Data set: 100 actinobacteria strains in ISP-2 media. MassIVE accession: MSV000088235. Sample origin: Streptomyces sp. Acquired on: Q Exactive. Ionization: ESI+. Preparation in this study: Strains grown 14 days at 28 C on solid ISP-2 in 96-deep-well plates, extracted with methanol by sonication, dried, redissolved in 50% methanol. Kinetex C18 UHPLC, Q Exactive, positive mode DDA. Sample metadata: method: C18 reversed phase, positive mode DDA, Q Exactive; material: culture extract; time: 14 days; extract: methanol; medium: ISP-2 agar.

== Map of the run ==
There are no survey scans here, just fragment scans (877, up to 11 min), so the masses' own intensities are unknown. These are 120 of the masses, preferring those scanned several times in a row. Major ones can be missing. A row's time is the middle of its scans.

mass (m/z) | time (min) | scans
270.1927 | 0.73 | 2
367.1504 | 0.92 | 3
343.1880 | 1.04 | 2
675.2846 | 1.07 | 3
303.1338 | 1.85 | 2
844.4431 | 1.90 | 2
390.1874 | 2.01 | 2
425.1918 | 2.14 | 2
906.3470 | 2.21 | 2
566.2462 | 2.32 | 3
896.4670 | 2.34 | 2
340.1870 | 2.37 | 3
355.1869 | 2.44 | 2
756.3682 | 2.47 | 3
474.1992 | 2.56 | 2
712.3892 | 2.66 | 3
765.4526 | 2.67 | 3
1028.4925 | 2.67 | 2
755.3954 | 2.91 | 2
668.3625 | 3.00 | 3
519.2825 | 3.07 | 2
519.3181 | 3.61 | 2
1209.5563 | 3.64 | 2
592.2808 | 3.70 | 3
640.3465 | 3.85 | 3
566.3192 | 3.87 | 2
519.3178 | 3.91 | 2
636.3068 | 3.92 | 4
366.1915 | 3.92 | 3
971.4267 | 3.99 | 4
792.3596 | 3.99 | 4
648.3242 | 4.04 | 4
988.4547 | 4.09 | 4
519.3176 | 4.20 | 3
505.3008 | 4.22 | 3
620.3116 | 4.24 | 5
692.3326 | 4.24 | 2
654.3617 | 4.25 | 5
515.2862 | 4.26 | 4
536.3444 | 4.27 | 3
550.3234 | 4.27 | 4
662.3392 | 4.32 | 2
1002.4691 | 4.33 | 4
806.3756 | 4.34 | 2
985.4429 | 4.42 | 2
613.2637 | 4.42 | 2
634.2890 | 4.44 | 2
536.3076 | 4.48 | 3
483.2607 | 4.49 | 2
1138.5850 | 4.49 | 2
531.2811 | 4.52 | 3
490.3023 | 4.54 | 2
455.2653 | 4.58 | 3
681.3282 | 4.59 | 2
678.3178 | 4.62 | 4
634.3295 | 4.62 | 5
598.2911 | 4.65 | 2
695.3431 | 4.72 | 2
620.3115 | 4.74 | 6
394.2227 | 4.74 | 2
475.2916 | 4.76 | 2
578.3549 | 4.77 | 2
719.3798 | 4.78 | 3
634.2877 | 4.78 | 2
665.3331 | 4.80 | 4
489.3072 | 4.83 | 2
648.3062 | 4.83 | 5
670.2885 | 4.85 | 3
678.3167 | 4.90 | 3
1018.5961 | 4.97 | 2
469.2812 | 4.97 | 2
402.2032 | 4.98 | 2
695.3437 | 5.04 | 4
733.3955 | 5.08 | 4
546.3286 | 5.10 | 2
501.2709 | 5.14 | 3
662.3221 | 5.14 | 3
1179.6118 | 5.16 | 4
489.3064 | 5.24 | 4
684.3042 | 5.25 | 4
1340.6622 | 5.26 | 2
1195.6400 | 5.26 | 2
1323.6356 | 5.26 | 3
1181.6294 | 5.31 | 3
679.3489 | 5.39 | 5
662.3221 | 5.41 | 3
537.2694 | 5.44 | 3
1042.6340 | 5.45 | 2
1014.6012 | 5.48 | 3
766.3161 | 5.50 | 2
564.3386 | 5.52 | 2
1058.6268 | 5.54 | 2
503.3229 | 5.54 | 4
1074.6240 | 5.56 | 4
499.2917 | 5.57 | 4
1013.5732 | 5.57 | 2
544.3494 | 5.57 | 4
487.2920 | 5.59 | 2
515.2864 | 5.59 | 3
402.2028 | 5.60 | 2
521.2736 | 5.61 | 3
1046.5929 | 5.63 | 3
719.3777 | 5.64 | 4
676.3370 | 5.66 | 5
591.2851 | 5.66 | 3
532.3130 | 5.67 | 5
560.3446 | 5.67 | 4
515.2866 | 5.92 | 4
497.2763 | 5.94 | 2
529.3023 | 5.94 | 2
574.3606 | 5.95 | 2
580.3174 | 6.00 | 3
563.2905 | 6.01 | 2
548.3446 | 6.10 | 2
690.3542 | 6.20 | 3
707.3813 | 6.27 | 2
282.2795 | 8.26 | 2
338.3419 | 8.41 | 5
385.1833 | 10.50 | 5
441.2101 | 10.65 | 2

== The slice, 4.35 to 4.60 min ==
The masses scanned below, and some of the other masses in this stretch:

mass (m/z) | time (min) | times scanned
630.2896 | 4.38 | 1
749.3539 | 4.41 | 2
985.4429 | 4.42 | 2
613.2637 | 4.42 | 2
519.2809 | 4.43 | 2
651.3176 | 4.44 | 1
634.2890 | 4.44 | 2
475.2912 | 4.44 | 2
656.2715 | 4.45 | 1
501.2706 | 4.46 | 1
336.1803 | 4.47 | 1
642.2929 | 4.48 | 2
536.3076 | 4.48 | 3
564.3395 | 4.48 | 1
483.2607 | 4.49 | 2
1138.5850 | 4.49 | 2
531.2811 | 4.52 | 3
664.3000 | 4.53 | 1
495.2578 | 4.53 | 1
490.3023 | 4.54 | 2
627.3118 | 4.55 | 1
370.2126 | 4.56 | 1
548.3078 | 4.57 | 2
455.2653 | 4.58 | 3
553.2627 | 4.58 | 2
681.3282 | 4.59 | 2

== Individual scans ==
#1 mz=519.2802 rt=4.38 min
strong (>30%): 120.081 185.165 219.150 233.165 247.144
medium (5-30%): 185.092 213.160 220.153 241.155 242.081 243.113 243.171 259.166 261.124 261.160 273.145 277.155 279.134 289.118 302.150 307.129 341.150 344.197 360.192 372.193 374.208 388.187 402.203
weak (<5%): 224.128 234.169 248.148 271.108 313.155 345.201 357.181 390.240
Ion C26H39N4O7+, likely [M+H]+ of C26H38N4O7; structure open.
Annotated peaks:
  402.203 = C21H28N3O5+ (C5H11NO2 lost)
  388.187 = C20H26N3O5+ (C6H13NO2 lost)
  374.208 = C20H28N3O4+ (C6H11NO3 lost)
  372.193 = C20H26N3O4+ (C6H13NO3 lost)
  360.192 = C19H26N3O4+ (C7H13NO3 lost)
  357.181 = C20H25N2O4+ (C6H14N2O3 lost)
  344.197 = C19H26N3O3+ (C7H13NO4 lost)
  341.150 = C19H21N2O4+ (C7H18N2O3 lost)
  313.155 = C18H21N2O3+
  307.129 = C15H19N2O5+
  302.150 = C16H20N3O3+
  289.118 = C15H17N2O4+
  279.134 = C14H19N2O4+
  277.155 = C15H21N2O3+
  273.145 = C12H21N2O5+
  261.160 = C15H21N2O2+
  261.124 = C14H17N2O3+
  259.166 = C12H23N2O4+
  247.144 = C14H19N2O2+
  243.171 = C12H23N2O3+
  243.113 = C14H15N2O2+
  242.081 = C14H12NO3+
  241.155 = C12H21N2O3+
  233.165 = C14H21N2O+
  224.128 = C12H18NO3+
  219.150 = C13H19N2O+
  213.160 = C11H21N2O2+
  185.165 = C10H21N2O+
  185.092 = C8H13N2O3+

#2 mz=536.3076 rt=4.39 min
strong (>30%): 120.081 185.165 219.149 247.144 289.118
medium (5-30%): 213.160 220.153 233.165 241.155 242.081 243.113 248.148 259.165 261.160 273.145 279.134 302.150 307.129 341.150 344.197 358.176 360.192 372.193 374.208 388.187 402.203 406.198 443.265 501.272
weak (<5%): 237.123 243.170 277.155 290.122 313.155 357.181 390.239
Comes out with scan 1, and the two masses fit one molecule, C26H38N4O7, as [M+H]+ there and [M+NH4]+ here. So this ion is probably C26H42N5O7+.
Annotated peaks:
  501.272 = C26H37N4O6+ (H2O + NH3 lost)
  443.265 = C24H35N4O4+ (C2H7NO3 lost)
  406.198 = C20H28N3O6+ (C6H14N2O lost)
  402.203 = C21H28N3O5+ (C5H14N2O2 lost)
  390.239 = C21H32N3O4+ (C5H10N2O3 lost)
  388.187 = C20H26N3O5+ (C6H16N2O2 lost)
  374.208 = C20H28N3O4+ (C6H14N2O3 lost)
  372.193 = C20H26N3O4+ (C6H16N2O3 lost)
  360.192 = C19H26N3O4+ (C7H16N2O3 lost)
  358.176 = C19H24N3O4+ (C7H18N2O3 lost)
  357.181 = C20H25N2O4+ (C6H17N3O3 lost)
  344.197 = C19H26N3O3+ (C7H16N2O4 lost)
  313.155 = C18H21N2O3+
  307.129 = C15H19N2O5+
  302.150 = C16H20N3O3+
  289.118 = C15H17N2O4+
  279.134 = C14H19N2O4+
  277.155 = C15H21N2O3+
  273.145 = C12H21N2O5+
  261.160 = C15H21N2O2+
  259.165 = C12H23N2O4+
  247.144 = C14H19N2O2+
  243.170 = C12H23N2O3+
  243.113 = C14H15N2O2+
  242.081 = C14H12NO3+
  241.155 = C12H21N2O3+
  237.123 = C12H17N2O3+
  233.165 = C14H21N2O+
  219.149 = C13H19N2O+
  213.160 = C11H21N2O2+
  185.165 = C10H21N2O+

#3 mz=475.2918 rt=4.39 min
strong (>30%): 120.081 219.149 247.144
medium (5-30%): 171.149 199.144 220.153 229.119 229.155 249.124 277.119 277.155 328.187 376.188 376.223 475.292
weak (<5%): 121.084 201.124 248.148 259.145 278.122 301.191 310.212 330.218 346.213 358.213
Ion C25H39N4O5+, likely [M+H]+ of C25H38N4O5; structure open.
Annotated peaks:
  475.292 = C25H39N4O5+ (precursor)
  376.223 = C20H30N3O4+ (C5H9NO lost)
  376.188 = C19H26N3O5+ (C6H13N lost)
  328.187 = C15H26N3O5+ (C10H13N lost)
  277.155 = C15H21N2O3+ (C10H18N2O2 lost)
  277.119 = C14H17N2O4+ (C11H22N2O lost)
  249.124 = C13H17N2O3+
  247.144 = C14H19N2O2+
  229.155 = C11H21N2O3+
  229.119 = C10H17N2O4+
  219.149 = C13H19N2O+
  199.144 = C10H19N2O2+
  171.149 = C9H19N2O+

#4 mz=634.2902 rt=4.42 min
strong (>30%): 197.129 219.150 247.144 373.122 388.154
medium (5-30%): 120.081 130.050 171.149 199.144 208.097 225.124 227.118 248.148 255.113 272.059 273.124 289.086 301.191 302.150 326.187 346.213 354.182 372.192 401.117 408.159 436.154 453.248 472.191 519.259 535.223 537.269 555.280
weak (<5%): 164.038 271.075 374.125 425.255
Ion C30H44N5O8S+, likely [M+H]+ of C30H43N5O8S; structure open. Class: Carboxylic acids and derivatives.
Annotated peaks:
  555.280 = C29H39N4O7+ (CH5NOS lost)
  537.269 = C29H37N4O6+
  535.223 = C25H35N4O7S+ (C5H9NO lost)
  519.259 = C29H35N4O5+
  472.191 = C24H30N3O5S+ (C6H14N2O3 lost)
  436.154 = C20H26N3O6S+ (C10H18N2O2 lost)
  401.117 = C20H21N2O5S+
  388.154 = C16H26N3O6S+
  373.122 = C19H21N2O4S+
  346.213 = C19H28N3O3+
  301.191 = C18H25N2O2+
  247.144 = C14H19N2O2+
  225.124 = C11H17N2O3+
  219.150 = C13H19N2O+
  208.097 = C11H14NO3+
  199.144 = C10H19N2O2+
  197.129 = C10H17N2O2+
  171.149 = C9H19N2O+
  164.038 = C5H10NO3S+
  130.050 = C5H8NO3+

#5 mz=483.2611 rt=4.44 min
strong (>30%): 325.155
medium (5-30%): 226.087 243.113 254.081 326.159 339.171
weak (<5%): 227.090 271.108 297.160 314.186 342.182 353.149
Ion C26H35N4O5+, likely [M+H]+ of C26H34N4O5; structure open. Class: Carboxylic acids and derivatives.
Annotated peaks:
  339.171 = C20H23N2O3+ (C6H12N2O2 lost)
  325.155 = C19H21N2O3+ (C7H14N2O2 lost)
  297.160 = C18H21N2O2+ (C8H14N2O3 lost)
  254.081 = C15H12NO3+
  243.113 = C14H15N2O2+
  226.087 = C14H12NO2+

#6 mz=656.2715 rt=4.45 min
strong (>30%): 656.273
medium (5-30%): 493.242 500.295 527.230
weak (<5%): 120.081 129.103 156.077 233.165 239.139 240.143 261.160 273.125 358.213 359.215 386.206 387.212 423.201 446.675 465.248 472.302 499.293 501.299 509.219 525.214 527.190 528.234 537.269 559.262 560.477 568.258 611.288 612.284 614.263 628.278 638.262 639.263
Elutes with scan 4, and together they fit one molecule, C30H43N5O8S, as [M+H]+ there and [M+Na]+ here. So this ion is probably C30H43N5NaO8S+.
Annotated peaks:
  656.273 = C30H43N5NaO8S+ (precursor)
  638.262 = C30H41N5NaO7S+ (H2O lost)
  628.278 = C29H43N5NaO7S+ (CO lost)
  614.263 = C28H41N5NaO7S+ (C2H2O lost)
  612.284 = C29H43N5NaO6S+ (CO2 lost)
  527.230 = C25H36N4NaO5S+ (C5H7NO3 lost)
  233.165 = C14H21N2O+
  156.077 = C6H10N3O2+

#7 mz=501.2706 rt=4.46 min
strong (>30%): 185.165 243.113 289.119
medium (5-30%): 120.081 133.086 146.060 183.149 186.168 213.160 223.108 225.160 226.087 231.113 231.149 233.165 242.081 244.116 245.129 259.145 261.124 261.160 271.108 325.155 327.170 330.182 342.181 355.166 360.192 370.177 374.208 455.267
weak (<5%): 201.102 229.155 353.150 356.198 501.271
Appears at about the same time as scan 1, and together they fit one molecule, C26H38N4O7, as [M+H]+ there and [M+H-H2O]+ here. So this ion is probably C26H37N4O6+.
Annotated peaks:
  501.271 = C26H37N4O6+ (precursor)
  455.267 = C25H35N4O4+ (CH2O2 lost)
  374.208 = C20H28N3O4+ (C6H9NO2 lost)
  370.177 = C20H24N3O4+ (C6H13NO2 lost)
  360.192 = C19H26N3O4+ (C7H11NO2 lost)
  356.198 = C20H26N3O3+ (C6H11NO3 lost)
  355.166 = C20H23N2O4+ (C6H14N2O2 lost)
  353.150 = C20H21N2O4+ (C6H16N2O2 lost)
  342.181 = C19H24N3O3+ (C7H13NO3 lost)
  330.182 = C18H24N3O3+ (C8H13NO3 lost)
  327.170 = C19H23N2O3+ (C7H14N2O3 lost)
  325.155 = C19H21N2O3+ (C7H16N2O3 lost)
  289.119 = C15H17N2O4+
  271.108 = C15H15N2O3+
  261.160 = C15H21N2O2+
  261.124 = C14H17N2O3+
  259.145 = C15H19N2O2+
  245.129 = C14H17N2O2+
  243.113 = C14H15N2O2+
  242.081 = C14H12NO3+
  233.165 = C14H21N2O+
  231.149 = C14H19N2O+
  231.113 = C13H15N2O2+
  229.155 = C11H21N2O3+
  226.087 = C14H12NO2+
  225.160 = C12H21N2O2+
  223.108 = C11H15N2O3+
  213.160 = C11H21N2O2+
  201.102 = C12H13N2O+
  185.165 = C10H21N2O+
  183.149 = C10H19N2O+
  146.060 = C9H8NO+

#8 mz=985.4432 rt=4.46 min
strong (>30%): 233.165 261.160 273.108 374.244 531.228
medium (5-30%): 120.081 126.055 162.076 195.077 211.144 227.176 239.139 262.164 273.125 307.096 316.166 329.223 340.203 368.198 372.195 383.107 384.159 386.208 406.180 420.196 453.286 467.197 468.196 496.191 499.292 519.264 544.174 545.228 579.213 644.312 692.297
By mass alone: 126.055 C6H8NO2+.

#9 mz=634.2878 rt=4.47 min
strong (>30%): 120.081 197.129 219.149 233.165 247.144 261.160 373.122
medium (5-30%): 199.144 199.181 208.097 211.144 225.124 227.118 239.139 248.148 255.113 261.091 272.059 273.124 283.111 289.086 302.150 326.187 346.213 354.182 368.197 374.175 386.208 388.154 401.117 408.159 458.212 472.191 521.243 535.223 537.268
Ion C30H44N5O8S+, likely [M+H]+ of C30H43N5O8S; structure open. Class: Carboxylic acids and derivatives.
Annotated peaks:
  535.223 = C25H35N4O7S+ (C5H9NO lost)
  521.243 = C25H37N4O6S+ (C5H7NO2 lost)
  472.191 = C24H30N3O5S+ (C6H14N2O3 lost)
  458.212 = C24H32N3O4S+ (C6H12N2O4 lost)
  401.117 = C20H21N2O5S+
  388.154 = C16H26N3O6S+
  373.122 = C19H21N2O4S+
  346.213 = C19H28N3O3+
  261.160 = C15H21N2O2+
  247.144 = C14H19N2O2+
  239.139 = C12H19N2O3+
  233.165 = C14H21N2O+
  225.124 = C11H17N2O3+
  219.149 = C13H19N2O+
  211.144 = C11H19N2O2+
  208.097 = C11H14NO3+
  199.181 = C11H23N2O+
  199.144 = C10H19N2O2+
  197.129 = C10H17N2O2+

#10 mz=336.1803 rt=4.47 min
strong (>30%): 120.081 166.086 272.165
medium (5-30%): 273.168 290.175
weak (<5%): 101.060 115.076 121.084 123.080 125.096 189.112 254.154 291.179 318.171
Ion C18H26NO5+, likely [M+H]+ of C18H25NO5; structure open. Class: Carboxylic acids and derivatives.
Annotated peaks:
  290.175 = C17H24NO3+ (CH2O2 lost)
  272.165 = C17H22NO2+ (CH2O2 + H2O lost)
  189.112 = C9H17O4+ (C9H9NO lost)
  166.086 = C9H12NO2+ (C9H14O3 lost)
  125.096 = C8H13O+
Structure candidates for C18H25NO5 [M+H]+, most likely first:
  9-[[(1S)-1-carboxy-2-phenylethyl]amino]-9-oxononanoic acid, O=C(O)CCCCCCCC(=O)NC(Cc1ccccc1)C(=O)O (in silico) (21%)
  something else (79%)

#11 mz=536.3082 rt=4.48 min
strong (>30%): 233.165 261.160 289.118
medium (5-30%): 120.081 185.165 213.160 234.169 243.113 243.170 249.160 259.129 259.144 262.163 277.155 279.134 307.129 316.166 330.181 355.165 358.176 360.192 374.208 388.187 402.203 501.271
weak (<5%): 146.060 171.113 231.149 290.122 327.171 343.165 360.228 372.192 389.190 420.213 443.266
Appears at about the same time as scan 1, and together they fit one molecule, C26H38N4O7, as [M+H]+ there and [M+NH4]+ here. That would make the ion C26H42N5O7+.
Annotated peaks:
  501.271 = C26H37N4O6+ (H2O + NH3 lost)
  420.213 = C21H30N3O6+ (C5H12N2O lost)
  402.203 = C21H28N3O5+ (C5H14N2O2 lost)
  388.187 = C20H26N3O5+ (C6H16N2O2 lost)
  374.208 = C20H28N3O4+ (C6H14N2O3 lost)
  372.192 = C20H26N3O4+ (C6H16N2O3 lost)
  360.228 = C20H30N3O3+ (C6H12N2O4 lost)
  360.192 = C19H26N3O4+ (C7H16N2O3 lost)
  358.176 = C19H24N3O4+ (C7H18N2O3 lost)
  343.165 = C19H23N2O4+ (C7H19N3O3 lost)
  330.181 = C18H24N3O3+
  327.171 = C19H23N2O3+
  316.166 = C17H22N3O3+
  307.129 = C15H19N2O5+
  289.118 = C15H17N2O4+
  279.134 = C14H19N2O4+
  277.155 = C15H21N2O3+
  261.160 = C15H21N2O2+
  259.144 = C15H19N2O2+
  259.129 = C11H19N2O5+
  249.160 = C14H21N2O2+
  243.170 = C12H23N2O3+
  243.113 = C14H15N2O2+
  233.165 = C14H21N2O+
  231.149 = C14H19N2O+
  213.160 = C11H21N2O2+
  185.165 = C10H21N2O+
  171.113 = C8H15N2O2+

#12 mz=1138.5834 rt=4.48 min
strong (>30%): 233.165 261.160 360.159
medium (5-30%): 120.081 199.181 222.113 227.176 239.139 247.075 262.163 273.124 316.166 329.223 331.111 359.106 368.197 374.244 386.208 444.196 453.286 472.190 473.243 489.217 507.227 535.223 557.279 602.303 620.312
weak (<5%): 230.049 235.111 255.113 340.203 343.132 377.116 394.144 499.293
Tentatively Geldanamycin, COc1c(O)cc2c(O)c1C=C(C)CC(OC)C(O)C(C)C=C(C)C(OC(N)=O)C(OC)C=CC=C(C)C(=O)N2 or a related isomer (C29H40N2O9, [2M+NH4]+). This ion alone may not settle the call.
Annotated peaks:
  386.208 = C21H28N3O4+
  374.244 = C21H32N3O3+
  368.197 = C21H26N3O3+
  360.159 = C23H22NO3+
  343.132 = C23H19O3+
  340.203 = C20H26N3O2+
  329.223 = C20H29N2O2+
  316.166 = C17H22N3O3+
  273.124 = C15H17N2O3+
  261.160 = C15H21N2O2+
  255.113 = C15H15N2O2+
  247.075 = C17H11O2+
  239.139 = C12H19N2O3+
  235.111 = C17H15O+
  233.165 = C14H21N2O+
  227.176 = C12H23N2O2+
  222.113 = C12H16NO3+
  199.181 = C11H23N2O+

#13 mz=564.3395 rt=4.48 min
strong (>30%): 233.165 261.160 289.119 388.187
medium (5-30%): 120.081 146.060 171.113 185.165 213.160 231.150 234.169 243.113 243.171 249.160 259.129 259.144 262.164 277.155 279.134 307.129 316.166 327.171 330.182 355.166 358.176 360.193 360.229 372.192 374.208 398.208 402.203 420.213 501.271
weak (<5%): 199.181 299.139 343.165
The ion is C28H46N5O7+.
Annotated peaks:
  501.271 = C26H37N4O6+
  420.213 = C21H30N3O6+ (C7H16N2O lost)
  402.203 = C21H28N3O5+ (C7H18N2O2 lost)
  388.187 = C20H26N3O5+ (C8H20N2O2 lost)
  374.208 = C20H28N3O4+ (C8H18N2O3 lost)
  372.192 = C20H26N3O4+ (C8H20N2O3 lost)
  360.229 = C20H30N3O3+
  358.176 = C19H24N3O4+
  343.165 = C19H23N2O4+
  330.182 = C18H24N3O3+
  327.171 = C19H23N2O3+
  316.166 = C17H22N3O3+
  307.129 = C15H19N2O5+
  299.139 = C17H19N2O3+
  289.119 = C15H17N2O4+
  279.134 = C14H19N2O4+
  277.155 = C15H21N2O3+
  261.160 = C15H21N2O2+
  259.144 = C15H19N2O2+
  259.129 = C11H19N2O5+
  249.160 = C14H21N2O2+
  243.171 = C12H23N2O3+
  243.113 = C14H15N2O2+
  233.165 = C14H21N2O+
  231.150 = C14H19N2O+
  213.160 = C11H21N2O2+
  185.165 = C10H21N2O+
  171.113 = C8H15N2O2+
  146.060 = C9H8NO+

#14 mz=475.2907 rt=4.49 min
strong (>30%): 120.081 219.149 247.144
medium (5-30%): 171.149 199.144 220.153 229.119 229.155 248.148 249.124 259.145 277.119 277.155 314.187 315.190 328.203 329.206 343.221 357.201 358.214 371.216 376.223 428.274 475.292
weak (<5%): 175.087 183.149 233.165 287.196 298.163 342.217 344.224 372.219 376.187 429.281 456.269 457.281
Ion C25H39N4O5+, likely [M+H]+ of C25H38N4O5; structure open.
Annotated peaks:
  475.292 = C25H39N4O5+ (precursor)
  376.223 = C20H30N3O4+ (C5H9NO lost)
  343.221 = C17H31N2O5+ (C8H8N2 lost)
  342.217 = C20H28N3O2+ (C5H11NO3 lost)
  329.206 = C16H29N2O5+ (C9H10N2 lost)
  328.203 = C19H26N3O2+ (C6H13NO3 lost)
  315.190 = C15H27N2O5+ (C10H12N2 lost)
  314.187 = C18H24N3O2+ (C7H15NO3 lost)
  277.155 = C15H21N2O3+ (C10H18N2O2 lost)
  277.119 = C14H17N2O4+ (C11H22N2O lost)
  259.145 = C15H19N2O2+
  249.124 = C13H17N2O3+
  247.144 = C14H19N2O2+
  233.165 = C14H21N2O+
  229.155 = C11H21N2O3+
  229.119 = C10H17N2O4+
  219.149 = C13H19N2O+
  199.144 = C10H19N2O2+
  171.149 = C9H19N2O+

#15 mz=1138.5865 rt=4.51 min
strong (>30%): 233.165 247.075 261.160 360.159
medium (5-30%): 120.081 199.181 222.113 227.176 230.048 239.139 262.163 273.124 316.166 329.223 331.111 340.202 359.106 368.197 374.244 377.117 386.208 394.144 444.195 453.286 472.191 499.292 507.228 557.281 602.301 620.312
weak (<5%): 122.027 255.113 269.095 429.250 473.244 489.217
Tentatively Geldanamycin, COc1c(O)cc2c(O)c1C=C(C)CC(OC)C(O)C(C)C=C(C)C(OC(N)=O)C(OC)C=CC=C(C)C(=O)N2 or a related isomer (C29H40N2O9, [2M+NH4]+). This ion alone may not settle the call.
Annotated peaks:
  386.208 = C21H28N3O4+
  374.244 = C21H32N3O3+
  368.197 = C21H26N3O3+
  360.159 = C23H22NO3+
  340.202 = C20H26N3O2+
  331.111 = C25H15O+
  329.223 = C20H29N2O2+
  316.166 = C17H22N3O3+
  273.124 = C15H17N2O3+
  261.160 = C15H21N2O2+
  255.113 = C15H15N2O2+
  247.075 = C17H11O2+
  239.139 = C12H19N2O3+
  233.165 = C14H21N2O+
  227.176 = C12H23N2O2+
  222.113 = C12H16NO3+
  199.181 = C11H23N2O+

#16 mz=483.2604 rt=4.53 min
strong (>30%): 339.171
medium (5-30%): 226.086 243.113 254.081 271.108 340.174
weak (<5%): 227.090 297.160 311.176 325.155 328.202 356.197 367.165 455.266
Ion C26H35N4O5+, likely [M+H]+ of C26H34N4O5; structure open.
Annotated peaks:
  356.197 = C20H26N3O3+ (C6H9NO2 lost)
  339.171 = C20H23N2O3+ (C6H12N2O2 lost)
  271.108 = C15H15N2O3+
  254.081 = C15H12NO3+
  243.113 = C14H15N2O2+
  226.086 = C14H12NO2+

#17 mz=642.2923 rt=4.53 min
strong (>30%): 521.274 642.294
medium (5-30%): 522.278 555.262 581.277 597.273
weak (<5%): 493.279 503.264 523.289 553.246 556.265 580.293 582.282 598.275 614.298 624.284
Ion C30H45N5NaO7S+, likely [M+Na]+ of C30H45N5O7S; structure open. This ion alone may not settle the call.
Annotated peaks:
  642.294 = C30H45N5NaO7S+ (precursor)
  624.284 = C30H43N5NaO6S+ (H2O lost)
  597.273 = C29H42N4NaO6S+ (CH3NO lost)
  581.277 = C29H42N4NaO5S+ (CH3NO2 lost)
  580.293 = C29H43N5NaO4S+ (CH2O3 lost)

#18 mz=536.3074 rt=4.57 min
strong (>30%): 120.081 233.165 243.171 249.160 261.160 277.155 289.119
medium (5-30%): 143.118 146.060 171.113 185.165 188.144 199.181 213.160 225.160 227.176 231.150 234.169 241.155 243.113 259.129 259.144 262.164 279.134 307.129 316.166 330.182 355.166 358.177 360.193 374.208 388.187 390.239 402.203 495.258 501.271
Comes out with scan 1, and the two masses fit one molecule, C26H38N4O7, as [M+H]+ there and [M+NH4]+ here. The ion is then C26H42N5O7+.
Annotated peaks:
  501.271 = C26H37N4O6+ (H2O + NH3 lost)
  402.203 = C21H28N3O5+ (C5H14N2O2 lost)
  390.239 = C21H32N3O4+ (C5H10N2O3 lost)
  388.187 = C20H26N3O5+ (C6H16N2O2 lost)
  374.208 = C20H28N3O4+ (C6H14N2O3 lost)
  360.193 = C19H26N3O4+ (C7H16N2O3 lost)
  358.177 = C19H24N3O4+ (C7H18N2O3 lost)
  330.182 = C18H24N3O3+
  316.166 = C17H22N3O3+
  307.129 = C15H19N2O5+
  289.119 = C15H17N2O4+
  279.134 = C14H19N2O4+
  277.155 = C15H21N2O3+
  261.160 = C15H21N2O2+
  259.144 = C15H19N2O2+
  259.129 = C11H19N2O5+
  249.160 = C14H21N2O2+
  243.171 = C12H23N2O3+
  243.113 = C14H15N2O2+
  241.155 = C12H21N2O3+
  233.165 = C14H21N2O+
  231.150 = C14H19N2O+
  227.176 = C12H23N2O2+
  225.160 = C12H21N2O2+
  213.160 = C11H21N2O2+
  199.181 = C11H23N2O+
  188.144 = C13H18N+
  185.165 = C10H21N2O+
  171.113 = C8H15N2O2+
  146.060 = C9H8NO+
  143.118 = C7H15N2O+

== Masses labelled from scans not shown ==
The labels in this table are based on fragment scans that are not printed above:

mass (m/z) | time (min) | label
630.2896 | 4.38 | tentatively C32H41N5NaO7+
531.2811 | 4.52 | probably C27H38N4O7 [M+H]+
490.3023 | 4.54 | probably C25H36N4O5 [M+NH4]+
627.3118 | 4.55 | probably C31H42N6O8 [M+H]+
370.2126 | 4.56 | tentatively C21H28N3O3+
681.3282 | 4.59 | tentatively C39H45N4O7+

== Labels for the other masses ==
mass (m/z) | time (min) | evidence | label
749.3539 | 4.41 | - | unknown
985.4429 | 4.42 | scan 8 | unknown
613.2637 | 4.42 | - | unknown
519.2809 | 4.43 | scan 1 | probably C26H38N4O7 [M+H]+
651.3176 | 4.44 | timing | probably [M+NH4]+ of the molecule that gives 634.2890 (C30H43N5O8S)
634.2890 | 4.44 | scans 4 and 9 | probably C30H43N5O8S [M+H]+
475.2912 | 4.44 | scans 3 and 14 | probably C25H38N4O5 [M+H]+
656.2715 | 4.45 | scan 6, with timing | probably [M+Na]+ of the molecule that gives 634.2890 (C30H43N5O8S)
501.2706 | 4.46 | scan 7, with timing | probably [M+H-H2O]+ of the molecule that gives 519.2809 (C26H38N4O7)
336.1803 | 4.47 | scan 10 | probably C18H25NO5 [M+H]+
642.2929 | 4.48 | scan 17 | probably C30H45N5O7S [M+Na]+
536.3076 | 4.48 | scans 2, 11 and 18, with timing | probably [M+NH4]+ of the molecule that gives 519.2809 (C26H38N4O7)
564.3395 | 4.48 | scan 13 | C28H46N5O7+
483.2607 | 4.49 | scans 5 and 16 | probably C26H34N4O5 [M+H]+
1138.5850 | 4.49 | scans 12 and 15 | tentatively Geldanamycin or an isomer, C29H40N2O9 [2M+NH4]+
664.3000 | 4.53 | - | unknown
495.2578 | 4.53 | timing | probably [M+Na]+ of the molecule that gives 490.3023 (C25H36N4O5)
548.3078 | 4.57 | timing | probably [M+NH4]+ of the molecule that gives 531.2811 (C27H38N4O7)
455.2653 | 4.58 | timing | probably [M+H-H2O]+ of the molecule that gives 490.3023 (C25H36N4O5)
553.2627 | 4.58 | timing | probably [M+Na]+ of the molecule that gives 531.2811 (C27H38N4O7)

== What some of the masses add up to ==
- At 4.43 min, 3 masses probably come from one molecule, C26H38N4O7: 519.2809 [M+H]+, 536.3076 [M+NH4]+ and 501.2706 [M+H-H2O]+.
- At 4.44 min, 3 masses probably come from one molecule, C30H43N5O8S: 634.2890 [M+H]+, 656.2715 [M+Na]+ and 651.3176 [M+NH4]+.
- At 4.52 min, 3 masses probably come from one molecule, C27H38N4O7: 531.2811 [M+H]+, 553.2627 [M+Na]+ and 548.3078 [M+NH4]+.
- At 4.54 min, 3 masses probably come from one molecule, C25H36N4O5: 490.3023 [M+NH4]+, 495.2578 [M+Na]+ and 455.2653 [M+H-H2O]+.